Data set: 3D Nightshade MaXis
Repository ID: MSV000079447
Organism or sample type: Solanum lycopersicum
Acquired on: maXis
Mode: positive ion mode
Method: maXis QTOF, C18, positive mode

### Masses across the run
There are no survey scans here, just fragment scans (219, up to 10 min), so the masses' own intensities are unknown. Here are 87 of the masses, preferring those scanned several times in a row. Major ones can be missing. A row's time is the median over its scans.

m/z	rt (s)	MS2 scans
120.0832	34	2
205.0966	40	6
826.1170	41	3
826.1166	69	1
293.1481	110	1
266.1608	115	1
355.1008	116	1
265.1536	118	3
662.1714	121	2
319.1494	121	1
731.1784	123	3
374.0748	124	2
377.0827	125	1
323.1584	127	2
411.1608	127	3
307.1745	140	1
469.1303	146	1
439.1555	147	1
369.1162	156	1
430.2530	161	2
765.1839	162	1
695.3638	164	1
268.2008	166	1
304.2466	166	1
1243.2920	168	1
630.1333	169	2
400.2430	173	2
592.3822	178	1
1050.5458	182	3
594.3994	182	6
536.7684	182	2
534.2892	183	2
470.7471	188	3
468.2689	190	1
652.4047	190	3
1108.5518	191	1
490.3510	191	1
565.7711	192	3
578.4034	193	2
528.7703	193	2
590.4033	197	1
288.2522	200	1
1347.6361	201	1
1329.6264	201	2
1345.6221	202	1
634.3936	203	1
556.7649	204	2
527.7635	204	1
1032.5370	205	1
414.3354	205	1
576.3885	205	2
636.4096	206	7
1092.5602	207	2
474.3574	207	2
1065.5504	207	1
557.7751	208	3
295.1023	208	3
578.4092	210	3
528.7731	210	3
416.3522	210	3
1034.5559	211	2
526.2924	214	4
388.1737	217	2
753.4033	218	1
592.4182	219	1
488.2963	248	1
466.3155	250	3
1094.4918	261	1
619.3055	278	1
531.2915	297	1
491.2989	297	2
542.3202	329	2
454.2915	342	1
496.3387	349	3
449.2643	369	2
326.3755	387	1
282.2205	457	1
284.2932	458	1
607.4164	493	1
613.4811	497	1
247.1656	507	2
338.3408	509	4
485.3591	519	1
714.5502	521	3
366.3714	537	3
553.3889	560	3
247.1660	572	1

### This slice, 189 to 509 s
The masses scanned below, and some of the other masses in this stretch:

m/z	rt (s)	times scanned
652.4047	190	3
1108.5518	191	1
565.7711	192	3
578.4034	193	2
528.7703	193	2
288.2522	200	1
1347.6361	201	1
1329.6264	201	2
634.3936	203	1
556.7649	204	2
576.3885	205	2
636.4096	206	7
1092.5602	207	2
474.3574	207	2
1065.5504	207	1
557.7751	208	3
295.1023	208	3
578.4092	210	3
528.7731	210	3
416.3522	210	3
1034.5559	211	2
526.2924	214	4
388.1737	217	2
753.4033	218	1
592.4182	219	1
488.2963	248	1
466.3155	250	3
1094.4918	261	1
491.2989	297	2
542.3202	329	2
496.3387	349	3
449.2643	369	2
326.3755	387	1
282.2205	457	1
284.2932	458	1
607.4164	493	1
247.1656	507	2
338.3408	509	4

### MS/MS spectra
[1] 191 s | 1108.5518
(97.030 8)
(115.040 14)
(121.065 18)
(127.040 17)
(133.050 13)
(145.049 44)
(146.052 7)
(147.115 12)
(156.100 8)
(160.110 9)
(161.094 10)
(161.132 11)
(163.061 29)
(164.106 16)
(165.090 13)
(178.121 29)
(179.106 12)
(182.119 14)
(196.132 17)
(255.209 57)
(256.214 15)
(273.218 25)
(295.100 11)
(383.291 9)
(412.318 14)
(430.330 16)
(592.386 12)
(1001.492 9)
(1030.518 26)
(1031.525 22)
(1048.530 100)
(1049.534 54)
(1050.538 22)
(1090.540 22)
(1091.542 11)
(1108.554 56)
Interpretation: Ion formula probably C52H86NO24+. Another ion of the same compound would help confirm this. Estimated probability 0.85.
Peak assignments:
- 115.040 C5H7O3+
- 121.065 C8H9O+
- 127.040 C6H7O3+
- 133.050 C5H9O4+
- 145.049 C6H9O4+
- 156.100 C8H14NO2+
- 161.132 C12H17+
- 163.061 C6H11O5+
- 164.106 C10H14NO+
- 165.090 C10H13O2+
- 178.121 C11H16NO+
- 179.106 C11H15O2+
- 182.119 C10H16NO2+
- 196.132 C11H18NO2+
- 255.209 C19H27+
- 383.291 C26H39O2+
- 430.330 C27H44NO3+
- 1001.492 C49H77O21+
- 1030.518 C50H80NO21+
- 1031.525 C47H83O24+
- 1048.530 C50H82NO22+
- 1090.540 C52H84NO23+
- 1108.554 C52H86NO24+ (precursor)

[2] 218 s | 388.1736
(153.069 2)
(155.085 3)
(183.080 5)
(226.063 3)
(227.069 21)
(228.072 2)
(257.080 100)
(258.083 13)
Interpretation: C21H26NO6+; most likely C21H22O6 as [M+NH4]+. No structure assigned. Estimated probability 0.86.
Peak assignments:
- 183.080 C13H11O+
- 227.069 C14H11O3+
- 257.080 C15H13O4+

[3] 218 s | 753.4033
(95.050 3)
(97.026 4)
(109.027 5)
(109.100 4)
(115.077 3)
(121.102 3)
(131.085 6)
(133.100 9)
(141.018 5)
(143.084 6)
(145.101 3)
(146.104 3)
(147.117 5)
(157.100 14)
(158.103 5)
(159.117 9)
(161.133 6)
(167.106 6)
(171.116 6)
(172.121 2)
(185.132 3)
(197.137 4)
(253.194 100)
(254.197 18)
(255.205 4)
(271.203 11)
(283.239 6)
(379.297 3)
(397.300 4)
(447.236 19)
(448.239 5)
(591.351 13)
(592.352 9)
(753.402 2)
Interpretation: C39H61O14+; most likely C39H60O14 as [M+H]+. No structure assigned. Estimated probability 0.79. Class: Steroids and steroid derivatives.
Peak assignments:
- 131.085 C10H11+
- 133.100 C10H13+
- 141.018 C6H5O4+
- 147.117 C11H15+
- 157.100 C12H13+
- 159.117 C12H15+
- 161.133 C12H17+
- 167.106 C10H15O2+
- 171.116 C13H15+
- 253.194 C19H25+
- 271.203 C19H27O+
- 447.236 C25H35O7+
- 591.351 C33H51O9+
- 753.402 C39H61O14+ (precursor)

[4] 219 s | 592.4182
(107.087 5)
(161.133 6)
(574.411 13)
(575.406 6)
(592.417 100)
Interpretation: Ion formula probably C34H58NO7+. Estimated probability 0.62.
Structure candidates for C34H57NO7 [M+H]+, most likely first:
- Myxovirescin R, CCCC1OC(=O)C(C)=CC(C)CCCCC(=O)CCCC(CC)C=CC=C(C)CCC(O)C(O)CC(O)CNC1=O (22%)
- CC(C)CCCC(C)C1CCC2C3CC=C4CC(OC(=O)OCC5OC(O)C(N)C(O)C5O)CCC4(C)C3CCC12C (7%)
- CCCCC12CC13CCC(OC(C=O)OCCC=O)C(C)(C)C3CCC2C1(N)CC(CCCCC(C)(C)O)C(O)C1=O (3%)
- other (68%)
Peak assignments:
- 161.133 C12H17+
- 574.411 C34H56NO6+
- 592.417 C34H58NO7+ (precursor)

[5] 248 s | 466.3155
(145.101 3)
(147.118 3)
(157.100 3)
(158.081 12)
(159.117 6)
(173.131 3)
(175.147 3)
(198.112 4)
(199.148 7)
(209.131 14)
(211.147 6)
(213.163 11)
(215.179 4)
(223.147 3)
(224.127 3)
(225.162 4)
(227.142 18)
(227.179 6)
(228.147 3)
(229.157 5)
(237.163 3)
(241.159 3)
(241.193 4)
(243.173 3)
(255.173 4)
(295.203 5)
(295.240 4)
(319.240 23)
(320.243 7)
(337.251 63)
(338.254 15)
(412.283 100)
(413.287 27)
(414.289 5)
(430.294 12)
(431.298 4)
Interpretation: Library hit: glycocholic acid; C26H43NO6; [M+H]+; CC(CCC(=O)NCC(=O)O)C1CCC2C3C(O)CC4CC(O)CCC4(C)C3CC(O)C12C. Belongs to Lipids and lipid-like molecules > Steroids and steroid derivatives.
Peak assignments:
- 157.100 C12H13+
- 158.081 C7H12NO3+ (piece *C(C)CCC(=O)NCC(=O)O)
- 159.117 C12H15+
- 175.147 C13H19+
- 198.112 C10H16NO3+
- 199.148 C15H19+
- 209.131 C16H17+
- 211.147 C16H19+
- 213.163 C16H21+
- 215.179 C16H23+
- 223.147 C17H19+
- 225.162 C17H21+
- 227.142 C16H19O+
- 227.179 C17H23+
- 229.157 C16H21O+
- 241.159 C17H21O+
- 241.193 C18H25+
- 243.173 C17H23O+
- 255.173 C18H23O+
- 319.240 C24H31+
- 337.251 C24H33O+
- 412.283 C26H38NO3+
- 430.294 C26H40NO4+

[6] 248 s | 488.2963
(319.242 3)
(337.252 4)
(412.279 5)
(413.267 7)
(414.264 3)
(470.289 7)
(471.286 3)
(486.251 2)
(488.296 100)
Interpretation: Elutes with scan 5, and together they fit one molecule, C26H43NO6, as [M+H]+ there and [M+Na]+ here. [M+Na]+ of C26H43NO6; best candidate, uncertain: glycocholic acid, CC(CCC(=O)NCC(=O)O)C1CCC2C3C(O)CC4CC(O)CCC4(C)C3CC(O)C12C. Estimated probability 0.58. Class: Steroids and steroid derivatives.
Structure candidates for C26H43NO6 [M+Na]+, most likely first:
- glycocholic acid, CC(CCC(=O)NCC(=O)O)C1CCC2C3C(O)CC4CC(O)CCC4(C)C3CC(O)C12C (58%)
- CC(CCC(=O)NCC(=O)O)C1CCC2C3CC(O)C4CC(O)CCC4(C)C3CC(O)C12C (4%)
- other (38%)
Peak assignments:
- 413.267 C24H38NaO4+
- 470.289 C26H41NNaO5+
- 488.296 C26H43NNaO6+ (precursor)

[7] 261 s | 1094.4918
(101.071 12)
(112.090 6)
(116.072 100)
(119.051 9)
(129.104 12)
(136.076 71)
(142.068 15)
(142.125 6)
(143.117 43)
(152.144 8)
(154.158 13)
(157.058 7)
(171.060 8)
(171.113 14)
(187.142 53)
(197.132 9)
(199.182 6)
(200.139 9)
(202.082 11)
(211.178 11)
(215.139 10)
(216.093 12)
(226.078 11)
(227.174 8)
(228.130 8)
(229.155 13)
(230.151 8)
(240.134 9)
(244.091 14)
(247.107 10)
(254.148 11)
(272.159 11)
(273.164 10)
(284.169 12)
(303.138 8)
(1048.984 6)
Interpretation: Small ions: 154.158 C10H20N+, 152.144 C10H18N+, 116.072 C5H10NO2+, 101.071 C4H9N2O+. No confident formula. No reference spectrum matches.

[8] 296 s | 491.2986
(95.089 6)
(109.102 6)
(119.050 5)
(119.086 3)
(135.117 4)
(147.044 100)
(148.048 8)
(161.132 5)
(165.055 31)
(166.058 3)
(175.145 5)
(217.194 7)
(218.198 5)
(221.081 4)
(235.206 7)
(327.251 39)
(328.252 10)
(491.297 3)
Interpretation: C28H43O7+; most likely C28H42O7 as [M+H]+. No structure assigned. Estimated probability 0.85.
Peak assignments:
- 109.102 C8H13+
- 119.050 C8H7O+
- 147.044 C9H7O2+
- 161.132 C12H17+
- 165.055 C9H9O3+
- 217.194 C16H25+
- 235.206 C16H27O+
- 327.251 C19H35O4+
- 491.297 C28H43O7+ (precursor)

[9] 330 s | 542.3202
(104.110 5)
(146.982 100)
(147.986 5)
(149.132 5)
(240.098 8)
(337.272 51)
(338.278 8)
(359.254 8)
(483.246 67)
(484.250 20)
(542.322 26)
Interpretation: C26H50NNaO7P+; most likely C26H50NO7P as [M+Na]+. No structure assigned. Estimated probability 0.99.
Peak assignments:
- 146.982 C2H5NaO4P+
- 149.132 C11H17+
- 359.254 C21H36NaO3+
- 483.246 C23H41NaO7P+
- 542.322 C26H50NNaO7P+ (precursor)

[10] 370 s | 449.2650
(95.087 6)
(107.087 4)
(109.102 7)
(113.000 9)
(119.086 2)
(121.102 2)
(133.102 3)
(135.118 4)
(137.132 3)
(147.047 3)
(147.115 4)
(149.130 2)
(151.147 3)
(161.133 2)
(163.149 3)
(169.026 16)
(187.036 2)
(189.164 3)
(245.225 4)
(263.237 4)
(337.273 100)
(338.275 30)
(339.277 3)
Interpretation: Tentatively CCCCCC=CCC=CCCCCCCCC(=O)OCC(O)COP(=O)(O)OC or a related isomer (C22H41O7P, [M+H]+). Estimated probability 0.60. Class: Glycerophospholipids.
Peak assignments:
- 95.087 C7H11+
- 107.087 C8H11+
- 109.102 C8H13+
- 113.000 CH6O4P+
- 169.026 C4H10O5P+
- 337.273 C21H37O3+

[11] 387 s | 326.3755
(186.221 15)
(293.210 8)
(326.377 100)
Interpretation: Tentatively Didecyl-dimethylammonium, CCCCCCCCCC[N+](C)(C)CCCCCCCCCC or a related isomer (C22H48N, [M]+). A better scan would help confirm this. Estimated probability 0.63.
Peak assignments:
- 186.221 C12H28N+
- 326.377 C22H48N+ (precursor)

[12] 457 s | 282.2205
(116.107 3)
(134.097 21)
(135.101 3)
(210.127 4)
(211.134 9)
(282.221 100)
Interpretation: C20H28N+; most likely C20H27N as [M+H]+. No structure assigned. Estimated probability 0.88.
Structure candidates for C20H27N [M+H]+, most likely first:
- DBDPA, CC(C)(C)c1ccc(Nc2ccc(C(C)(C)C)cc2)cc1 (46%)
- N-phenyl-4-(2,4,4-trimethylpentan-2-yl)aniline, CC(C)(C)CC(C)(C)c1ccc(Nc2ccccc2)cc1 (32%)
- N-butan-2-yl-2,4,6-trimethyl-N-(4-methylphenyl)aniline, CCC(C)N(c1ccc(C)cc1)c1c(C)cc(C)cc1C (4%)
- other (18%)
Peak assignments:
- 134.097 C9H12N+
- 210.127 C15H16N+
- 282.221 C20H28N+ (precursor)

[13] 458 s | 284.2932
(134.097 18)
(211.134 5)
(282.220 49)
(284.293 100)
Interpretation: Ion formula probably C18H38NO+.

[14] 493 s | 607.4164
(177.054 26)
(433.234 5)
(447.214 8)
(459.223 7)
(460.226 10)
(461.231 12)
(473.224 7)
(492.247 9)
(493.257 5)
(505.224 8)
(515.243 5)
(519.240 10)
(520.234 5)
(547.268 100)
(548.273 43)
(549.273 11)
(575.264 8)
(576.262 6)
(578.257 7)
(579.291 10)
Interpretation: The ion is C35H59O8+. A better scan would help confirm this.

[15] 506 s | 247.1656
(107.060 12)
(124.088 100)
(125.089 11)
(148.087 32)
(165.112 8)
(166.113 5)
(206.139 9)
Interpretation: Ion formula probably C12H19N6+. Estimated probability 0.74.
Peak assignments:
- 107.060 C6H7N2+
- 124.088 C6H10N3+
- 148.087 C8H10N3+
- 165.112 C8H13N4+
- 206.139 C10H16N5+

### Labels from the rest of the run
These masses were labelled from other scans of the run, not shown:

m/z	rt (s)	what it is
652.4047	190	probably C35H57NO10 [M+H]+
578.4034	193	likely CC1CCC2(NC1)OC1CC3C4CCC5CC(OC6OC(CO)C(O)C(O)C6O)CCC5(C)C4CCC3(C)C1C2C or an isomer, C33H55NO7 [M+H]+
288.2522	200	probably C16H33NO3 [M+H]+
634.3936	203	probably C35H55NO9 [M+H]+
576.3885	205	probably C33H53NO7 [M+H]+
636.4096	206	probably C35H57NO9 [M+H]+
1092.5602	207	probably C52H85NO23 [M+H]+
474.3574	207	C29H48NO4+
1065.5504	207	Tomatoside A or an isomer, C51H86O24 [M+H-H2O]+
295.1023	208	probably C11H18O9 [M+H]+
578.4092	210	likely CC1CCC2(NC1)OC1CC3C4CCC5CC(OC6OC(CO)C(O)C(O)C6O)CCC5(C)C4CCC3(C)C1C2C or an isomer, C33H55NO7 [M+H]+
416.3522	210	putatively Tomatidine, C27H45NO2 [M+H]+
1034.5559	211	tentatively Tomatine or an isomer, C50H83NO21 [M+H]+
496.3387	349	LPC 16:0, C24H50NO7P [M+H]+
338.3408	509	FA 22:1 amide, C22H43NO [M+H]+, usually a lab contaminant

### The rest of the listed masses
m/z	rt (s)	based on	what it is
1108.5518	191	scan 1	tentatively C52H86NO24+
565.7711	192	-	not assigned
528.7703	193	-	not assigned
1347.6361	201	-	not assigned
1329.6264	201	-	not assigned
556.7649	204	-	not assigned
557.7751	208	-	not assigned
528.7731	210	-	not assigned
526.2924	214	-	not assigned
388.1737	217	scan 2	probably C21H22O6 [M+NH4]+
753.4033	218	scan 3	probably C39H60O14 [M+H]+
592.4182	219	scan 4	tentatively C34H58NO7+
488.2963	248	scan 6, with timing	probably [M+Na]+ of the molecule that gives 466.3155 (putatively glycocholic acid)
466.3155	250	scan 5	putatively glycocholic acid, C26H43NO6 [M+H]+
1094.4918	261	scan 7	not assigned
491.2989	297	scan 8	probably C28H42O7 [M+H]+
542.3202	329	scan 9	probably C26H50NO7P [M+Na]+
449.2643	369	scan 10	tentatively CCCCCC=CCC=CCCCCCCCC(=O)OCC(O)COP(=O)(O)OC or an isomer, C22H41O7P [M+H]+
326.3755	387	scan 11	tentatively Didecyl-dimethylammonium or an isomer, C22H48N [M]+, usually a lab contaminant
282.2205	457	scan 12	probably C20H27N [M+H]+
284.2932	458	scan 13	tentatively C18H38NO+
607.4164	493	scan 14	probably C35H59O8+
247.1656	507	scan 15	tentatively C12H19N6+

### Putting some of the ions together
- At 250 s, 2 masses probably come from one molecule, putatively glycocholic acid (C26H43NO6): 466.3155 [M+H]+ and 488.2963 [M+Na]+.